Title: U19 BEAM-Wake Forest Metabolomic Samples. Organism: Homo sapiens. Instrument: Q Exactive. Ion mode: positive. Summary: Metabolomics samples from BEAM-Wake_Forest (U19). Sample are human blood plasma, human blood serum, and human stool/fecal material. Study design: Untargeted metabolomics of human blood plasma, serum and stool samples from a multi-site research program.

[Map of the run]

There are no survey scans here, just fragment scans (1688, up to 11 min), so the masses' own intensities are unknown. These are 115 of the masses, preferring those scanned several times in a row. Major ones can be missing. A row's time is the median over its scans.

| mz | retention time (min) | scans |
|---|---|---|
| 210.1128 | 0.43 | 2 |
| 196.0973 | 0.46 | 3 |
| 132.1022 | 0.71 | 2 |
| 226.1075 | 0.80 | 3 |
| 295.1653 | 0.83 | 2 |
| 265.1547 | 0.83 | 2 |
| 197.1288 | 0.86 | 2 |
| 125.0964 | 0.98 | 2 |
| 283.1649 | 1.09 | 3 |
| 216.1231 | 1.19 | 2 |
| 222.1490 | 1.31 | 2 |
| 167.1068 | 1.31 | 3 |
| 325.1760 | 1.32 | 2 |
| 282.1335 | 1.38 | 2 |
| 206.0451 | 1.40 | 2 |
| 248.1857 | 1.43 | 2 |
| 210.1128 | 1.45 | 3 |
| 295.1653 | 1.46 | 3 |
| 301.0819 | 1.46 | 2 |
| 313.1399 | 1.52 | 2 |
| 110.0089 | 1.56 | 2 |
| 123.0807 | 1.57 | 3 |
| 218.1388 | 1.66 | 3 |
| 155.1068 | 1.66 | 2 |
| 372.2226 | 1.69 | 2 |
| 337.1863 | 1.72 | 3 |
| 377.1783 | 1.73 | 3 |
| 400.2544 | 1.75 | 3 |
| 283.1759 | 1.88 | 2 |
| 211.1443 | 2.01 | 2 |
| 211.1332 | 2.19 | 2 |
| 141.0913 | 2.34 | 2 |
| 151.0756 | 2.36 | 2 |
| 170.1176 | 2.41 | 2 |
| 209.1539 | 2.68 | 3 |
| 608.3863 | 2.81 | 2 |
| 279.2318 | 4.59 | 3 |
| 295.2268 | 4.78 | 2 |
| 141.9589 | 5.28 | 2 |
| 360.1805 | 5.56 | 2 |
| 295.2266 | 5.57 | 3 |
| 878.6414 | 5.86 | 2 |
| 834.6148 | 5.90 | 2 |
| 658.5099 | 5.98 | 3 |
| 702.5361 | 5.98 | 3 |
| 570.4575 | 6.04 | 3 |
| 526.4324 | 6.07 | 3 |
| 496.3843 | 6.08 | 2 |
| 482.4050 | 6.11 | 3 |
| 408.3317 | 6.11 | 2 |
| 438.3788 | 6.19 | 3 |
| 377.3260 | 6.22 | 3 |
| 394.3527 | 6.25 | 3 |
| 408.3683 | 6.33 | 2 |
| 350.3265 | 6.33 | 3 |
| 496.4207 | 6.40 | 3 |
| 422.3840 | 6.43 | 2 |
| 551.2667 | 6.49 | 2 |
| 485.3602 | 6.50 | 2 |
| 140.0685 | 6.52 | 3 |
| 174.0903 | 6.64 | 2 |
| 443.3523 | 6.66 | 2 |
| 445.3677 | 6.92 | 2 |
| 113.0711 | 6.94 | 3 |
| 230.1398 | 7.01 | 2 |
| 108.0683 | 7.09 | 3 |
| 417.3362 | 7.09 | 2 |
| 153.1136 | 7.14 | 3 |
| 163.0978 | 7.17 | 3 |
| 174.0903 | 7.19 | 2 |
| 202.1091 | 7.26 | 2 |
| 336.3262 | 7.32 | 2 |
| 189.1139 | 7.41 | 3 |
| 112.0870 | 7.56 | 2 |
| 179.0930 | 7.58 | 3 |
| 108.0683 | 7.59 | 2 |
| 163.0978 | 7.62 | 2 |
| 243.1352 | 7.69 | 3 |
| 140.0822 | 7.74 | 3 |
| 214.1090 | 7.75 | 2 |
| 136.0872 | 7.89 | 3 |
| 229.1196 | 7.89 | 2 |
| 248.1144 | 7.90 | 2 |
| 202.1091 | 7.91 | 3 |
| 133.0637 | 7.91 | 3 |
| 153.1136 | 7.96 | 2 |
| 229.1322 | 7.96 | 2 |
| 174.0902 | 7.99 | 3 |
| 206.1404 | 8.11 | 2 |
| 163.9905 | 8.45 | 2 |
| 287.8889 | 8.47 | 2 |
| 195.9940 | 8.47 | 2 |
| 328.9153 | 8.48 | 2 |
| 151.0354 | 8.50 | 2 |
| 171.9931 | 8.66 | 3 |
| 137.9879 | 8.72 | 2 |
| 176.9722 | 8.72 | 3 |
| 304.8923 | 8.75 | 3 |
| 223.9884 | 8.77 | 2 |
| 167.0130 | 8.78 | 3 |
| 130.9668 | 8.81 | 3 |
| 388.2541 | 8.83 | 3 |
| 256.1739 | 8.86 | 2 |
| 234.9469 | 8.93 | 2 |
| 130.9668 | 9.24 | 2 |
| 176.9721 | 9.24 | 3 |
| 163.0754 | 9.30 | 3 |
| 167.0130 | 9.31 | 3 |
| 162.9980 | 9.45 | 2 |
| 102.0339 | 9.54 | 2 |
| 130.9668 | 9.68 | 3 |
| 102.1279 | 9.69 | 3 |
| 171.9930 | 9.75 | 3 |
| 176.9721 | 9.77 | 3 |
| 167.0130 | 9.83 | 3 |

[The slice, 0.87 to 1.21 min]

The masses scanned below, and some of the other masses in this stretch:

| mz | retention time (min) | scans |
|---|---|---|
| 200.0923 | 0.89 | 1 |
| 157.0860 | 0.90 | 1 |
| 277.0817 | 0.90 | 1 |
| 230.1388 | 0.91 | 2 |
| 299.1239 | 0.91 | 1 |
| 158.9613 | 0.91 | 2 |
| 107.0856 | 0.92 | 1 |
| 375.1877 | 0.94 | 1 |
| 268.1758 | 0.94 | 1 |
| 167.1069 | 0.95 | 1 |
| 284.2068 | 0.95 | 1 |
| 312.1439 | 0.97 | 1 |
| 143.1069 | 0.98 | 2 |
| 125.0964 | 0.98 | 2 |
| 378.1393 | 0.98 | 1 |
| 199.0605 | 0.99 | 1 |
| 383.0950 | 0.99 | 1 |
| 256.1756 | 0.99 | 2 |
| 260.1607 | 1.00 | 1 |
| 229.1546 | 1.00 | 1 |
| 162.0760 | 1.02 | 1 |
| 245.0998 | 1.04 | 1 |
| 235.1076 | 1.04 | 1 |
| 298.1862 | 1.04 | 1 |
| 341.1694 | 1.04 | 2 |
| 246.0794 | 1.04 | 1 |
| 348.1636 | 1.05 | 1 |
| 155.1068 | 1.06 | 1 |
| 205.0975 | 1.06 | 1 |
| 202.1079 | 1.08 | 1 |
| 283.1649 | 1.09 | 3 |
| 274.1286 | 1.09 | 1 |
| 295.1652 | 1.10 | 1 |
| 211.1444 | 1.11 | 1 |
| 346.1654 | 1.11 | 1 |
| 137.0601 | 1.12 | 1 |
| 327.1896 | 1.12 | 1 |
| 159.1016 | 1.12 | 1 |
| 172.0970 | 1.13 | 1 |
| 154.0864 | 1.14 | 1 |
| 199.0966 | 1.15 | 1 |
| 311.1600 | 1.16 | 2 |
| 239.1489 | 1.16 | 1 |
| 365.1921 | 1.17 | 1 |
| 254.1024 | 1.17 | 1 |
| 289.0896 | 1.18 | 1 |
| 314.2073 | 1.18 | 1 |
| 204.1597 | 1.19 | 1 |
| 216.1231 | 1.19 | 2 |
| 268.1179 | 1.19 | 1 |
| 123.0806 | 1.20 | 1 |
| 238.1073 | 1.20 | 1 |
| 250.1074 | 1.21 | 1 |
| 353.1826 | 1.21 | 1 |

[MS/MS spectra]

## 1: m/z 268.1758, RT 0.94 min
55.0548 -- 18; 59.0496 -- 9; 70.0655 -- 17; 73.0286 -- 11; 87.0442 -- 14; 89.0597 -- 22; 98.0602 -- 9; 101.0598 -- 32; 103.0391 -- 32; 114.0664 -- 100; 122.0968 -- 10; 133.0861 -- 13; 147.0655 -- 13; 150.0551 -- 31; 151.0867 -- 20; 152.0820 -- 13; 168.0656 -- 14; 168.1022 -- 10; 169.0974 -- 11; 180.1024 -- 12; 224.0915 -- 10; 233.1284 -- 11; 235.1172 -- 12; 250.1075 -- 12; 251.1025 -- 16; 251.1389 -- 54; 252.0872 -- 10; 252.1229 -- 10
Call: Fragments with one fitting formula: 169.0974 C8H13N2O2+, 152.0820 C7H10N3O+, 151.0867 C8H11N2O+, 133.0861 C6H13O3+, 114.0664 C4H8N3O+, 89.0597 C4H9O2+, 59.0496 C3H7O+, 55.0548 C4H7+. Often a marker: 89.0597 (polyethylene glycol unit); isomers are possible. Formula: undetermined. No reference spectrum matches.

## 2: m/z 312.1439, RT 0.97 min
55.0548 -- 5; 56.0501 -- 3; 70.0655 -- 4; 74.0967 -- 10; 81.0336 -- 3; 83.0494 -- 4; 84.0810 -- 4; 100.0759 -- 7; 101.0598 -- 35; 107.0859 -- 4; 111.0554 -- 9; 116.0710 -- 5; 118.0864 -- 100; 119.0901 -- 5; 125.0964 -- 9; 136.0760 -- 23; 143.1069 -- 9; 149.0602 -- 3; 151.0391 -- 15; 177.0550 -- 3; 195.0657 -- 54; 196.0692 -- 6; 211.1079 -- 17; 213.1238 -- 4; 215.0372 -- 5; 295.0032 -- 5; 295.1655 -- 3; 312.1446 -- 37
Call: Ion C15H22NO6+; neutral C15H21NO6, RDBE 6; structure open.
Peak assignments: 312.1446 = C15H22NO6+ (precursor); 195.0657 = C10H11O4+ loss of C5H11NO2; 151.0391 = C8H7O3+ loss of C7H15NO3; 143.1069 = C8H15O2+ loss of C7H7NO4; 136.0760 = C8H10NO+ loss of C7H12O5; 125.0964 = C8H13O+ loss of C7H9NO5; 118.0864 = C5H12NO2+ loss of C10H10O4; 116.0710 = C5H10NO2+ loss of C10H12O4; 107.0859 = C8H11+; 101.0598 = C5H9O2+; 100.0759 = C5H10NO+; 84.0810 = C5H10N+; 83.0494 = C5H7O+; 74.0967 = C4H12N+; 55.0548 = C4H7+

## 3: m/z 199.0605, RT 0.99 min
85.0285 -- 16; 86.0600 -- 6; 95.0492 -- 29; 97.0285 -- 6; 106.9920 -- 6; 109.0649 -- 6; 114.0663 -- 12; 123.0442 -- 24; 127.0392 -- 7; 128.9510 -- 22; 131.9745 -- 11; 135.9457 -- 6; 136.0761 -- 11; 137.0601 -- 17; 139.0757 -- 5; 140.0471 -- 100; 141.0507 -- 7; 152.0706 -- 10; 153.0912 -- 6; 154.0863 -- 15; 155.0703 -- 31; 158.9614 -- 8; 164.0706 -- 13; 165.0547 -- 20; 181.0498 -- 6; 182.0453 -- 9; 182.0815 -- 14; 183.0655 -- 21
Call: Ion formula C9H11O5+; adduct and structure open. Confidence 0.97.
Peak assignments: 181.0498 = C9H9O4+ loss of H2O; 155.0703 = C8H11O3+ loss of CO2; 140.0471 = C7H8O3+•; 137.0601 = C8H9O2+ loss of CH2O3; 127.0392 = C6H7O3+ loss of C3H4O2; 123.0442 = C7H7O2+ loss of C2H4O3; 109.0649 = C7H9O+ loss of C2H2O4; 97.0285 = C5H5O2+ loss of C4H6O3; 95.0492 = C6H7O+ loss of C3H4O4; 85.0285 = C4H5O2+ loss of C5H6O3

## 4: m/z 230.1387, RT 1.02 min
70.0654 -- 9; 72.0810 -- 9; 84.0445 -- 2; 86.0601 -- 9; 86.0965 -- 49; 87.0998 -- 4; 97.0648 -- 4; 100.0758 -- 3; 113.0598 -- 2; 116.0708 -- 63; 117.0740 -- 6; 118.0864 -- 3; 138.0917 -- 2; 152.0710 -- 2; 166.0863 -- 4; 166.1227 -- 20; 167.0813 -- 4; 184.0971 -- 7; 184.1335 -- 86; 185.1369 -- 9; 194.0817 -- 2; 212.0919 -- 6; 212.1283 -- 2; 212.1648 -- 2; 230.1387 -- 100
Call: Ion C11H20NO4+, likely [M+H]+ of C11H19NO4; structure open. Confidence 0.95. Likely class: Carboxylic acids and derivatives.
Peak assignments: 230.1387 = C11H20NO4+ (precursor); 184.1335 = C10H18NO2+ loss of CH2O2; 184.0971 = C9H14NO3+ loss of C2H6O; 166.1227 = C10H16NO+ loss of CH2O2 + H2O; 166.0863 = C9H12NO2+; 116.0708 = C5H10NO2+ loss of C6H10O2; 97.0648 = C6H9O+ loss of C5H11NO3; 86.0965 = C5H12N+ loss of C6H8O4; 86.0601 = C4H8NO+ loss of C7H12O3; 72.0810 = C4H10N+ loss of C7H10O4; 70.0654 = C4H8N+ loss of C7H12O4

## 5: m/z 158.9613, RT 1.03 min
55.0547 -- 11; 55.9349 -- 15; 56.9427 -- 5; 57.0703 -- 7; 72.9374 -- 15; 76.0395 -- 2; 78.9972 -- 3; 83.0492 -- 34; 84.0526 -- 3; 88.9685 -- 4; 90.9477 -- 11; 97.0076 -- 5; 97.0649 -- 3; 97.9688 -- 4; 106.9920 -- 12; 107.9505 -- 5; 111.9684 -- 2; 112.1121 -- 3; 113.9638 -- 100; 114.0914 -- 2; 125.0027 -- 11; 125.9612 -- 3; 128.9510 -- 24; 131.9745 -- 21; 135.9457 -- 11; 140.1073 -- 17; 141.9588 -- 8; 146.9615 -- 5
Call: Reads as salt cluster ion. Confidence 0.80.

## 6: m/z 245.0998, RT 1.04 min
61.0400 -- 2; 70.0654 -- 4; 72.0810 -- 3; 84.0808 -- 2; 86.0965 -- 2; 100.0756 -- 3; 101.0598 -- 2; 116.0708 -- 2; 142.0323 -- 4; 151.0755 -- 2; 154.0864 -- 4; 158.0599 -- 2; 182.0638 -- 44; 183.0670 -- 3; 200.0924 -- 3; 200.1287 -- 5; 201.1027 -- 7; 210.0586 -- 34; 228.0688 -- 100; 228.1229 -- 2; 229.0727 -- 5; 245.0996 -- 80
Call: Ion formula probably C9H18NaO6+. Another ion of the same compound would help confirm this. Much of the strong signal is not assigned to this ion.

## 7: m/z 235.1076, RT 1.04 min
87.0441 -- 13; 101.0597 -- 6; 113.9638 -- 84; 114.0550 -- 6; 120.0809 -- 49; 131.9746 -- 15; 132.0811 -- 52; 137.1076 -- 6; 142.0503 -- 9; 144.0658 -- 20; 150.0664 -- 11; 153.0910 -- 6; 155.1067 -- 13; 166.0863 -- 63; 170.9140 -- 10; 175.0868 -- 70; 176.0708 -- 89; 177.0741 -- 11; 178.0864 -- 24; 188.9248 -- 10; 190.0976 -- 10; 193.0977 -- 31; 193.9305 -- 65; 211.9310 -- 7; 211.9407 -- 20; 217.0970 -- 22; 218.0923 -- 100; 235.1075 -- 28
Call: Ion C12H15N2O3+, likely [M+H]+ of C12H14N2O3; structure open. Confidence 0.79.
Peak assignments: 235.1075 = C12H15N2O3+ (precursor); 217.0970 = C12H13N2O2+ loss of H2O; 193.0977 = C10H13N2O2+ loss of C2H2O; 178.0864 = C10H12NO2+ loss of C2H3NO; 176.0708 = C10H10NO2+ loss of C2H5NO; 175.0868 = C10H11N2O+ loss of C2H4O2; 166.0863 = C9H12NO2+ loss of C3H3NO; 153.0910 = C9H13O2+ loss of C3H2N2O; 144.0658 = C6H10NO3+ loss of C6H5N; 142.0503 = C6H8NO3+ loss of C6H7N; 137.1076 = C8H13N2+ loss of C4H2O3; 132.0811 = C9H10N+ loss of C3H5NO3; 120.0809 = C8H10N+ loss of C4H5NO3; 114.0550 = C5H8NO2+ loss of C7H7NO; 101.0597 = C5H9O2+ loss of C7H6N2O; 87.0441 = C4H7O2+ loss of C8H8N2O

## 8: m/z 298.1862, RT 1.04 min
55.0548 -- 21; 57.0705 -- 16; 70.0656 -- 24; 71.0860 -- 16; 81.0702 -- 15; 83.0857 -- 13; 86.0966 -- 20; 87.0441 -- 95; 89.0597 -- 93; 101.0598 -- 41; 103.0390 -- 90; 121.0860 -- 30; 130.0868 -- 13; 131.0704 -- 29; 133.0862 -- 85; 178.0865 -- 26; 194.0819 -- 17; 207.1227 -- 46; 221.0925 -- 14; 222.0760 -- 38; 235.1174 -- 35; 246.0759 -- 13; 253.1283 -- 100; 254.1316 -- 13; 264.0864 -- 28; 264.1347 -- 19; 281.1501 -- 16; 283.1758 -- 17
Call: Ion formula probably C12H28NO7+. Confidence 0.67.
Peak assignments: 253.1283 = C10H21O7+ loss of C2H7N; 235.1174 = C10H19O6+; 207.1227 = C9H19O5+ loss of C3H9NO2; 133.0862 = C6H13O3+ loss of C6H15NO4; 131.0704 = C6H11O3+; 130.0868 = C6H12NO2+; 121.0860 = C5H13O3+ loss of C7H15NO4; 103.0390 = C4H7O3+; 101.0598 = C5H9O2+; 89.0597 = C4H9O2+; 87.0441 = C4H7O2+; 86.0966 = C5H12N+; 83.0857 = C6H11+; 81.0702 = C6H9+; 71.0860 = C5H11+; 70.0656 = C4H8N+; 57.0705 = C4H9+; 55.0548 = C4H7+

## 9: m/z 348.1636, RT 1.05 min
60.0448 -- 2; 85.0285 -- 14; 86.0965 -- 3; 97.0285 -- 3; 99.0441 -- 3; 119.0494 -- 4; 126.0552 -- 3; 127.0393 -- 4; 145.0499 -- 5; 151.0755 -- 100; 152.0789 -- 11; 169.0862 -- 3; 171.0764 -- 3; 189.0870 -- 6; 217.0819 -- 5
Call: Likely COc1cc(CCO)ccc1OC1OC(CO)C(O)C(O)C1O or a close isomer (C15H22O8, [M+NH4]+). Confidence 0.78. Likely class: Organooxygen compounds.
Chance of each structure for C15H22O8 [M+NH4]+: COc1cc(CCO)ccc1OC1OC(CO)C(O)C(O)C1O: 12%; COc1cc(CCOC2OC(CO)C(O)C(O)C2O)ccc1O: 8%; COc1ccc(CCO)cc1OC1OC(CO)C(O)C(O)C1O (in silico): 3%; other: 77%
Peak assignments: 151.0755 = C9H11O2+ loss of C6H15NO6; 145.0499 = C6H9O4+; 119.0494 = C8H7O+; 85.0285 = C4H5O2+

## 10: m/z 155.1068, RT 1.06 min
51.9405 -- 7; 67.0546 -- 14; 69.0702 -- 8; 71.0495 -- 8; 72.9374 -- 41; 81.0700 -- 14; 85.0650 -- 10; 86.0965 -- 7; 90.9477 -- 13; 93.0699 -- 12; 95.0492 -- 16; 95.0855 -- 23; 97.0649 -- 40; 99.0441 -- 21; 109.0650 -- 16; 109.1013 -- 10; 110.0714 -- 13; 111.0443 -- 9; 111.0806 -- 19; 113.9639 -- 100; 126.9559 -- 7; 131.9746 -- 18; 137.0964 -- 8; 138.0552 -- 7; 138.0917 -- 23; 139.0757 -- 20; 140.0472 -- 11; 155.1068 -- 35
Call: Ion C9H15O2+, likely [M+H]+ of C9H14O2; structure open.

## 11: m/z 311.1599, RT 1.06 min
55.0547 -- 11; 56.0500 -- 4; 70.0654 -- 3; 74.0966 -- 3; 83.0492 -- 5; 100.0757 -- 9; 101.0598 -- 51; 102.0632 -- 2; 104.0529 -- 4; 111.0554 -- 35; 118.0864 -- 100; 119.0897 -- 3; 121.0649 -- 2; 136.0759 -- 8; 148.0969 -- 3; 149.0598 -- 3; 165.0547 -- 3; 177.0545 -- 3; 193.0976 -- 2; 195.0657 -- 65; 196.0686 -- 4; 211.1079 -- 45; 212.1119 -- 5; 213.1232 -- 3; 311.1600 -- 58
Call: Ion formula probably C15H23N2O5+. Another ion of the same compound would help confirm this. Confidence 0.54.
Peak assignments: 311.1600 = C15H23N2O5+ (precursor); 211.1079 = C10H15N2O3+ loss of C5H8O2; 195.0657 = C10H11O4+ loss of C5H12N2O; 136.0759 = C8H10NO+ loss of C7H13NO4; 118.0864 = C5H12NO2+ loss of C10H11NO3; 111.0554 = C5H7N2O+; 101.0598 = C5H9O2+; 100.0757 = C5H10NO+; 83.0492 = C5H7O+; 55.0547 = C4H7+

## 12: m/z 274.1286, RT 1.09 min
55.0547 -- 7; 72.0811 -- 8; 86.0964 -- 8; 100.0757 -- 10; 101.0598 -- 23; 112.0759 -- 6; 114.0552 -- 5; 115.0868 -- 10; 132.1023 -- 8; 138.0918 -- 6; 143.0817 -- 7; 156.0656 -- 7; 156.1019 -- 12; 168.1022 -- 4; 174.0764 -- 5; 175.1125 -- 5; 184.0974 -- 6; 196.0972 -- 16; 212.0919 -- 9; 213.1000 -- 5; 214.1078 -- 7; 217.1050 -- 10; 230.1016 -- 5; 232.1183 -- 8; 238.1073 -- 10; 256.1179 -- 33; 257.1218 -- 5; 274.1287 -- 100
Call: Ion formula C12H20NO6+; adduct and structure open. Confidence 0.99.
Peak assignments: 274.1287 = C12H20NO6+ (precursor); 256.1179 = C12H18NO5+ loss of H2O; 238.1073 = C12H16NO4+ loss of 2 H2O; 232.1183 = C10H18NO5+ loss of C2H2O; 214.1078 = C10H16NO4+ loss of C2H4O2; 213.1000 = C10H15NO4+•; 212.0919 = C10H14NO4+ loss of C2H6O2; 196.0972 = C10H14NO3+ loss of C2H6O3; 184.0974 = C9H14NO3+ loss of C3H6O3; 174.0764 = C7H12NO4+ loss of C5H8O2; 168.1022 = C9H14NO2+ loss of C3H6O4; 156.1019 = C8H14NO2+ loss of C4H6O4; 156.0656 = C7H10NO3+ loss of C5H10O3; 138.0918 = C8H12NO+ loss of C4H8O5; 132.1023 = C6H14NO2+ loss of C6H6O4; 114.0552 = C5H8NO2+ loss of C7H12O4; 112.0759 = C6H10NO+ loss of C6H10O5; 101.0598 = C5H9O2+ loss of C7H11NO4; 100.0757 = C5H10NO+ loss of C7H10O5; 86.0964 = C5H12N+ loss of C7H8O6; 72.0811 = C4H10N+; 55.0547 = C4H7+

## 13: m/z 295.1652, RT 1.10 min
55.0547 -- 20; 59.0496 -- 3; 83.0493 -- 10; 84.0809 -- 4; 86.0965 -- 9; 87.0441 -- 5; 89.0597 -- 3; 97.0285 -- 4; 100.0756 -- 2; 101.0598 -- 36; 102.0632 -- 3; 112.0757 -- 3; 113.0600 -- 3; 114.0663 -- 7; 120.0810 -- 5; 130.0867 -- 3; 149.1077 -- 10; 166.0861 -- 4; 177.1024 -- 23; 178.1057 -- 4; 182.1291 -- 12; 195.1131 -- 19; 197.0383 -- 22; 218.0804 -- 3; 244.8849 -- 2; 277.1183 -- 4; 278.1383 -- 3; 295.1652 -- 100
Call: Ion C15H23N2O4+, likely [M+H]+ of C15H22N2O4; structure open. Confidence 0.92. Likely class: Carboxylic acids and derivatives. This scan alone may not settle the call.
Chance of each structure for C15H22N2O4 [M+H]+: H-Leu-Tyr-OH, CC(C)CC(N)C(=O)NC(Cc1ccc(O)cc1)C(=O)O: 15%; Ile-Tyr, CCC(C)C(N)C(=O)NC(Cc1ccc(O)cc1)C(=O)O: 9%; other: 76%
Peak assignments: 295.1652 = C15H23N2O4+ (precursor); 278.1383 = C15H20NO4+ loss of NH3; 195.1131 = C10H15N2O2+ loss of C5H8O2; 177.1024 = C10H13N2O+ loss of C5H10O3; 166.0861 = C9H12NO2+ loss of C6H11NO2; 149.1077 = C9H13N2+ loss of C6H10O4; 130.0867 = C6H12NO2+ loss of C9H11NO2; 120.0810 = C8H10N+ loss of C7H13NO4; 113.0600 = C6H9O2+ loss of C9H14N2O2; 112.0757 = C6H10NO+ loss of C9H13NO3; 101.0598 = C5H9O2+ loss of C10H14N2O2; 100.0756 = C5H10NO+ loss of C10H13NO3; 97.0285 = C5H5O2+ loss of C10H18N2O2; 87.0441 = C4H7O2+; 86.0965 = C5H12N+; 84.0809 = C5H10N+; 83.0493 = C5H7O+; 59.0496 = C3H7O+; 55.0547 = C4H7+

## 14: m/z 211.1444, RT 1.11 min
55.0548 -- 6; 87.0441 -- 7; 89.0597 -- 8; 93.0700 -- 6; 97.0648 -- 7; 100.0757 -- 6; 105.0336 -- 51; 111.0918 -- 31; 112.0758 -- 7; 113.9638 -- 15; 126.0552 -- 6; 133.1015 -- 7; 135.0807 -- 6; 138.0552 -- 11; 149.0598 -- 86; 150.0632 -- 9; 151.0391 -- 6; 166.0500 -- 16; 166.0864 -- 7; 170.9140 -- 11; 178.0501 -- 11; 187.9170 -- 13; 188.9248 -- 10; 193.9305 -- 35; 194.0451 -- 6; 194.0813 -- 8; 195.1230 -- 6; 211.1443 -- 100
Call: Ion C11H19N2O2+, likely [M+NH4]+ of C11H15NO2; structure open. Much of the strong signal is not assigned to this ion.

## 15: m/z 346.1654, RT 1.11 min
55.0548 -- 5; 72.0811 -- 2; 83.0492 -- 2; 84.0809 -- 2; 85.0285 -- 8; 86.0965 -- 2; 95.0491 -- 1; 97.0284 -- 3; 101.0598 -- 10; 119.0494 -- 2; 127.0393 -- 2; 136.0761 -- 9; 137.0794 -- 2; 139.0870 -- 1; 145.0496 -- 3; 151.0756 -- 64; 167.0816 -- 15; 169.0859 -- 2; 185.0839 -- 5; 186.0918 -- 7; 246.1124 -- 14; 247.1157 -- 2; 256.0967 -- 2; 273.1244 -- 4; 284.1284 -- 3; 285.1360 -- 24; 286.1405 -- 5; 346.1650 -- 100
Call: Ion formula probably C19H24NO5+. Confidence 0.61.
Peak assignments: 346.1650 = C19H24NO5+ (precursor); 285.1360 = C17H19NO3+•; 284.1284 = C17H18NO3+ loss of C2H6O2; 246.1124 = C14H16NO3+ loss of C5H8O2; 186.0918 = C12H12NO+ loss of C7H12O4; 151.0756 = C9H11O2+ loss of C10H13NO3; 145.0496 = C6H9O4+; 136.0761 = C8H10NO+; 101.0598 = C5H9O2+; 97.0284 = C5H5O2+; 85.0285 = C4H5O2+; 55.0548 = C4H7+

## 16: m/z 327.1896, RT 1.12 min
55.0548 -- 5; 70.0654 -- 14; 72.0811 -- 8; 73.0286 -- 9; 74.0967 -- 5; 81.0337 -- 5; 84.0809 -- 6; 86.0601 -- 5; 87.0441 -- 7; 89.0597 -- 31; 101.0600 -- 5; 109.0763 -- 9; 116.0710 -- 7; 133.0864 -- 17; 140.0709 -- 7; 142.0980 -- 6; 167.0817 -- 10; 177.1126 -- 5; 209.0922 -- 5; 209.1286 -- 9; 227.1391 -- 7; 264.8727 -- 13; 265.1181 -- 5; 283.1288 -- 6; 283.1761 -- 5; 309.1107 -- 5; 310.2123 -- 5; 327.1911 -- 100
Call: Fragments with one fitting formula: 142.0980 C6H12N3O+, 133.0864 C6H13O3+, 116.0710 C5H10NO2+, 109.0763 C6H9N2+, 101.0600 C5H9O2+, 89.0597 C4H9O2+, 87.0441 C4H7O2+, 86.0601 C4H8NO+, 84.0809 C5H10N+, 81.0337 C5H5O+, 74.0967 C4H12N+, 73.0286 C3H5O2+, 72.0811 C4H10N+, 70.0654 C4H8N+, 55.0548 C4H7+. Often a marker: 133.0864 (polyethylene glycol unit), 89.0597 (polyethylene glycol unit), 84.0809 (lysine or pipecolate immonium); isomers are possible. Formula: undetermined. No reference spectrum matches.

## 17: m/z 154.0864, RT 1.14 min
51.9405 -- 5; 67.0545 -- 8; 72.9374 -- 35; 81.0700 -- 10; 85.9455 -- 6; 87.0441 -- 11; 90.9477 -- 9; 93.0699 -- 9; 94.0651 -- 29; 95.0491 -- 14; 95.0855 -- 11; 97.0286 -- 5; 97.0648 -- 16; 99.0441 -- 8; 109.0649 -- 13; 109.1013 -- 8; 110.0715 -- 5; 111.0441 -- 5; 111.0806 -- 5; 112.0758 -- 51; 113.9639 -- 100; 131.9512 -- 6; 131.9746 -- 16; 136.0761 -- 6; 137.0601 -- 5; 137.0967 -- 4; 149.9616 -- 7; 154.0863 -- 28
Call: Ion formula probably C8H12NO2+.

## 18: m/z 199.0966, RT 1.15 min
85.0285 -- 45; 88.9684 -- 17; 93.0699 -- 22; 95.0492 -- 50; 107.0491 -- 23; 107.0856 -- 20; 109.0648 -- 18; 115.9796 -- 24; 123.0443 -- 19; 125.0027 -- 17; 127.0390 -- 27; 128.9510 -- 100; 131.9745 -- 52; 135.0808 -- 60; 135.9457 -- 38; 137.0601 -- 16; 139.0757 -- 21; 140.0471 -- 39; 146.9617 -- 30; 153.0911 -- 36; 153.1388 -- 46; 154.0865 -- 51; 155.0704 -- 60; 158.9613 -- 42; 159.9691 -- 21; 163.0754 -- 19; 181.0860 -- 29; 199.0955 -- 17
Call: Mass differences fit H2O to 181.0860, CH2O2 to 153.0911, C2H4O2 to 139.0757, CH2O2 + H2O to 135.0808. Fragments with one fitting formula: 155.0704 C8H11O3+, 154.0865 C8H12NO2+, 139.0757 C8H11O2+, 137.0601 C8H9O2+, 135.0808 C9H11O+, 127.0390 C6H7O3+, 123.0443 C7H7O2+, 109.0648 C7H9O+, 107.0856 C8H11+, 107.0491 C7H7O+, 95.0492 C6H7O+, 93.0699 C7H9+, 85.0285 C4H5O2+. Formula: undetermined. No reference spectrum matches.

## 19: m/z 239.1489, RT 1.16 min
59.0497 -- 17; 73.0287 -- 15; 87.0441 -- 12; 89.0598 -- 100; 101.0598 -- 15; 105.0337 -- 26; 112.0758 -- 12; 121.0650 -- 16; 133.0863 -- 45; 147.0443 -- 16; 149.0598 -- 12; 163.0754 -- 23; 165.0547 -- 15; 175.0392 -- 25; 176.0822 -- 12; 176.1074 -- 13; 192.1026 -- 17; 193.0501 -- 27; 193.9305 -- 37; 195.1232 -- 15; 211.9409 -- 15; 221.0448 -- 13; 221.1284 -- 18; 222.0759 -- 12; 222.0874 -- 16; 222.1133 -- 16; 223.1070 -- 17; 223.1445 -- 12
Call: Ion C10H23O6+, likely [M+H]+ of C10H22O6; structure open. Much of the strong signal is not assigned to this ion.

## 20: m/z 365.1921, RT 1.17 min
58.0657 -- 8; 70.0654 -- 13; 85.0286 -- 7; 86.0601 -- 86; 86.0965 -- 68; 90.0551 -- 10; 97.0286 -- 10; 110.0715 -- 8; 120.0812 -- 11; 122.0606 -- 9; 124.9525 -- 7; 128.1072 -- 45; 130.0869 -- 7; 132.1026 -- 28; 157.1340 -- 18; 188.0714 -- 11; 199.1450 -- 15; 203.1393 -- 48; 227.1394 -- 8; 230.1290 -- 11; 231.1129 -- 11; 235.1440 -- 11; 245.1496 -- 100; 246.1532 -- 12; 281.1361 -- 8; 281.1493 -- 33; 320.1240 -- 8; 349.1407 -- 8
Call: Ion C15H29N2O8+, likely [M+H]+ of C15H28N2O8; structure open. Confidence 0.92.
Peak assignments: 281.1493 = C14H21N2O4+; 245.1496 = C11H21N2O4+ loss of C4H8O4; 235.1440 = C13H19N2O2+; 231.1129 = C13H15N2O2+; 227.1394 = C11H19N2O3+ loss of C4H10O5; 203.1393 = C9H19N2O3+ loss of C6H10O5; 199.1450 = C10H19N2O2+ loss of C5H10O6; 188.0714 = C11H10NO2+; 157.1340 = C8H17N2O+; 132.1026 = C6H14NO2+; 130.0869 = C6H12NO2+; 128.1072 = C7H14NO+; 122.0606 = C7H8NO+; 120.0812 = C8H10N+; 97.0286 = C5H5O2+; 90.0551 = C3H8NO2+; 86.0965 = C5H12N+; 86.0601 = C4H8NO+; 85.0286 = C4H5O2+; 70.0654 = C4H8N+; 58.0657 = C3H8N+

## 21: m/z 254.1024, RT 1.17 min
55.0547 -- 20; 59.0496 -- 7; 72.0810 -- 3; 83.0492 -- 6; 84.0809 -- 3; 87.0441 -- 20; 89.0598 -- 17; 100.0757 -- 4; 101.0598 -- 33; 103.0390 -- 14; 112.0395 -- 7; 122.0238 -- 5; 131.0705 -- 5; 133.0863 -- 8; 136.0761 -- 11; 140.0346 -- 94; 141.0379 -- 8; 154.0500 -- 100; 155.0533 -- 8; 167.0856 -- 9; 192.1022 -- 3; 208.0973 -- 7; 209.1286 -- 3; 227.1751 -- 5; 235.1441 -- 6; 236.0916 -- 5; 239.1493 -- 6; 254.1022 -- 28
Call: Ion formula C12H16NO5+; adduct and structure open. Confidence 0.99.
Peak assignments: 254.1022 = C12H16NO5+ (precursor); 236.0916 = C12H14NO4+ loss of H2O; 208.0973 = C11H14NO3+ loss of CH2O2; 154.0500 = C7H8NO3+ loss of C5H8O2; 140.0346 = C6H6NO3+ loss of C6H10O2; 136.0761 = C8H10NO+ loss of C4H6O4; 133.0863 = C6H13O3+ loss of C6H3NO2; 131.0705 = C6H11O3+ loss of C6H5NO2; 122.0238 = C6H4NO2+ loss of C6H12O3; 112.0395 = C5H6NO2+ loss of C7H10O3; 103.0390 = C4H7O3+ loss of C8H9NO2; 101.0598 = C5H9O2+ loss of C7H7NO3; 89.0598 = C4H9O2+ loss of C8H7NO3; 87.0441 = C4H7O2+ loss of C8H9NO3; 83.0492 = C5H7O+ loss of C7H9NO4; 59.0496 = C3H7O+ loss of C9H9NO4; 55.0547 = C4H7+ loss of C8H9NO5

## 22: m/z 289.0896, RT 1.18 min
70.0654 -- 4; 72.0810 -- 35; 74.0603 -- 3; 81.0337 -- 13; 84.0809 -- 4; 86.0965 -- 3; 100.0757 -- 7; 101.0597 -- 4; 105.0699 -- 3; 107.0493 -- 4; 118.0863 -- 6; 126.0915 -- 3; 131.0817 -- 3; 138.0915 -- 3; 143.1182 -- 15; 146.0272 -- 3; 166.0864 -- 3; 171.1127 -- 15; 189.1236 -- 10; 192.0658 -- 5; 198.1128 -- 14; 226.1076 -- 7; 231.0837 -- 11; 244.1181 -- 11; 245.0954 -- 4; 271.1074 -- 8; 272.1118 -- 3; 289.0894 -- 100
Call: Fragments with one fitting formula: 138.0915 C8H12NO+, 131.0817 C5H11N2O2+, 126.0915 C7H12NO+, 118.0863 C5H12NO2+, 107.0493 C7H7O+, 105.0699 C8H9+, 101.0597 C5H9O2+, 100.0757 C5H10NO+, 86.0965 C5H12N+, 84.0809 C5H10N+, 81.0337 C5H5O+, 74.0603 C3H8NO+, 72.0810 C4H10N+, 70.0654 C4H8N+. Formula: undetermined. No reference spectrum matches.

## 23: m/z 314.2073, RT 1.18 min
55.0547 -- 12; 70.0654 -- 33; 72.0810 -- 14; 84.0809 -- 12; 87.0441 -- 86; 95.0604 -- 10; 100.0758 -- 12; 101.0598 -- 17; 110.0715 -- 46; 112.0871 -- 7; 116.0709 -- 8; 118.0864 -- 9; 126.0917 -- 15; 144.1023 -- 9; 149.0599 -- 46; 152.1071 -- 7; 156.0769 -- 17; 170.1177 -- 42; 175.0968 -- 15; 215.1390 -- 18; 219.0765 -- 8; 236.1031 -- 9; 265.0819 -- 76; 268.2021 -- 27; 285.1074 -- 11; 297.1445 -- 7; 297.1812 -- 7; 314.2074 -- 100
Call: Ion C15H28N3O4+, likely [M+H]+ of C15H27N3O4; structure open. Confidence 0.82.
Peak assignments: 314.2074 = C15H28N3O4+ (precursor); 297.1812 = C15H25N2O4+ loss of NH3; 268.2021 = C14H26N3O2+ loss of CH2O2; 215.1390 = C10H19N2O3+ loss of C5H9NO; 175.0968 = C8H15O4+ loss of C7H13N3; 170.1177 = C9H16NO2+ loss of C6H12N2O2; 156.0769 = C6H10N3O2+ loss of C9H18O2; 152.1071 = C9H14NO+ loss of C6H14N2O3; 149.0599 = C9H9O2+; 144.1023 = C7H14NO2+ loss of C8H14N2O2; 126.0917 = C7H12NO+ loss of C8H16N2O3; 118.0864 = C5H12NO2+ loss of C10H16N2O2; 116.0709 = C5H10NO2+ loss of C10H18N2O2; 112.0871 = C5H10N3+; 110.0715 = C5H8N3+; 101.0598 = C5H9O2+; 100.0758 = C5H10NO+; 95.0604 = C5H7N2+; 87.0441 = C4H7O2+; 84.0809 = C5H10N+; 72.0810 = C4H10N+; 70.0654 = C4H8N+; 55.0547 = C4H7+

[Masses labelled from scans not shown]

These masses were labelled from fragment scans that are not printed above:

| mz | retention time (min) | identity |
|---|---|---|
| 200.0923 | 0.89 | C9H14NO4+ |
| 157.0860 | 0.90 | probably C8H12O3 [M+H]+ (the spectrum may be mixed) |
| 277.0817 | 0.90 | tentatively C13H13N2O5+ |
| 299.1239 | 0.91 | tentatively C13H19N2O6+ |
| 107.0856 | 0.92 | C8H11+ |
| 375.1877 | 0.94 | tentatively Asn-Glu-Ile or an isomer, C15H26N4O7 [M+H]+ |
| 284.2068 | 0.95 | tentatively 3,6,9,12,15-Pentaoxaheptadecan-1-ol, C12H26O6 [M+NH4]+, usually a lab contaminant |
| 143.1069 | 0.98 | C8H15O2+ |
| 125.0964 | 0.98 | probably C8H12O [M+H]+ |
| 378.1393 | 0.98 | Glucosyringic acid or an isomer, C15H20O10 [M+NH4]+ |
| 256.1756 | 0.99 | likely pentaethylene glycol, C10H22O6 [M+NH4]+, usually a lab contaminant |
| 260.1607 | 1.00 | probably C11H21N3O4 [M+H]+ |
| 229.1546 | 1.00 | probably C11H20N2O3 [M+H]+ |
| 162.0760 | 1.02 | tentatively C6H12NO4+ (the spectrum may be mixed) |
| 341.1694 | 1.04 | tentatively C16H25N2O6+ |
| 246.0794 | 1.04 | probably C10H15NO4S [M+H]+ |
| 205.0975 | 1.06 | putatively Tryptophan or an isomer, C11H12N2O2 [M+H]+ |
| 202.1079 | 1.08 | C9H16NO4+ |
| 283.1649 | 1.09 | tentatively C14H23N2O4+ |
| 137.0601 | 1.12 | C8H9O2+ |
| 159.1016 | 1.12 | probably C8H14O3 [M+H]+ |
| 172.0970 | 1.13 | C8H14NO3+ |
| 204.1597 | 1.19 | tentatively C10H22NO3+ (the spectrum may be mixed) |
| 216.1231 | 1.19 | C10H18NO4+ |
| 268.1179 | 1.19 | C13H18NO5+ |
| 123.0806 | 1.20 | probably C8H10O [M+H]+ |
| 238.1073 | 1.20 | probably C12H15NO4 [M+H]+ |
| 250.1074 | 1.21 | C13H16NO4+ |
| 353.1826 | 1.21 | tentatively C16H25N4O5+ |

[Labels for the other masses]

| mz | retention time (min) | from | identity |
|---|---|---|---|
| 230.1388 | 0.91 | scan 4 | probably C11H19NO4 [M+H]+ |
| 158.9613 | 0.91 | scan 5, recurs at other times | probably a salt cluster ion (perhaps background, or a peak's tail) |
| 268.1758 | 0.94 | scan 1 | unlabelled |
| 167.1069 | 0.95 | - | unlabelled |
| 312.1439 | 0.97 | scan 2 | C15H22NO6+ |
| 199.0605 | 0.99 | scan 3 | C9H11O5+ |
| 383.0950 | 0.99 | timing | probably [M+Na]+ of the molecule that gives 378.1393 (Glucosyringic acid or an isomer) |
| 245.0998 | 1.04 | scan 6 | tentatively C9H18NaO6+ (the spectrum may be mixed) |
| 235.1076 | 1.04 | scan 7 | probably C12H14N2O3 [M+H]+ |
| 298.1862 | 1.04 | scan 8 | tentatively C12H28NO7+ |
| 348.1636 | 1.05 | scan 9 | likely COc1cc(CCO)ccc1OC1OC(CO)C(O)C(O)C1O or an isomer, C15H22O8 [M+NH4]+ |
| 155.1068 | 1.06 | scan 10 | probably C9H14O2 [M+H]+ |
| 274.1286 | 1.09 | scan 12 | C12H20NO6+ |
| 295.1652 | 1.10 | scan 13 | probably C15H22N2O4 [M+H]+ |
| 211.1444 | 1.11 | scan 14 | probably C11H15NO2 [M+NH4]+ (the spectrum may be mixed) |
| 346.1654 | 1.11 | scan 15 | tentatively C19H24NO5+ |
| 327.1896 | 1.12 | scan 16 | unlabelled |
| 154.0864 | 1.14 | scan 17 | tentatively C8H12NO2+ |
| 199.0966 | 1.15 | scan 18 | unlabelled |
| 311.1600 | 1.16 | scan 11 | tentatively C15H23N2O5+ |
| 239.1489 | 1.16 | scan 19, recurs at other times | probably C10H22O6 [M+H]+ (the spectrum may be mixed) (perhaps background, or a peak's tail) |
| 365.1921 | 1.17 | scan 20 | probably C15H28N2O8 [M+H]+ |
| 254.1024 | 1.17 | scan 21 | C12H16NO5+ |
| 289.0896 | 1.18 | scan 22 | unlabelled |
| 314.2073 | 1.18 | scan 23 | probably C15H27N3O4 [M+H]+ |

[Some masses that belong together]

- At 0.98 min, 2 masses probably come from one molecule, Glucosyringic acid or an isomer (C15H20O10): 378.1393 [M+NH4]+ and 383.0950 [M+Na]+.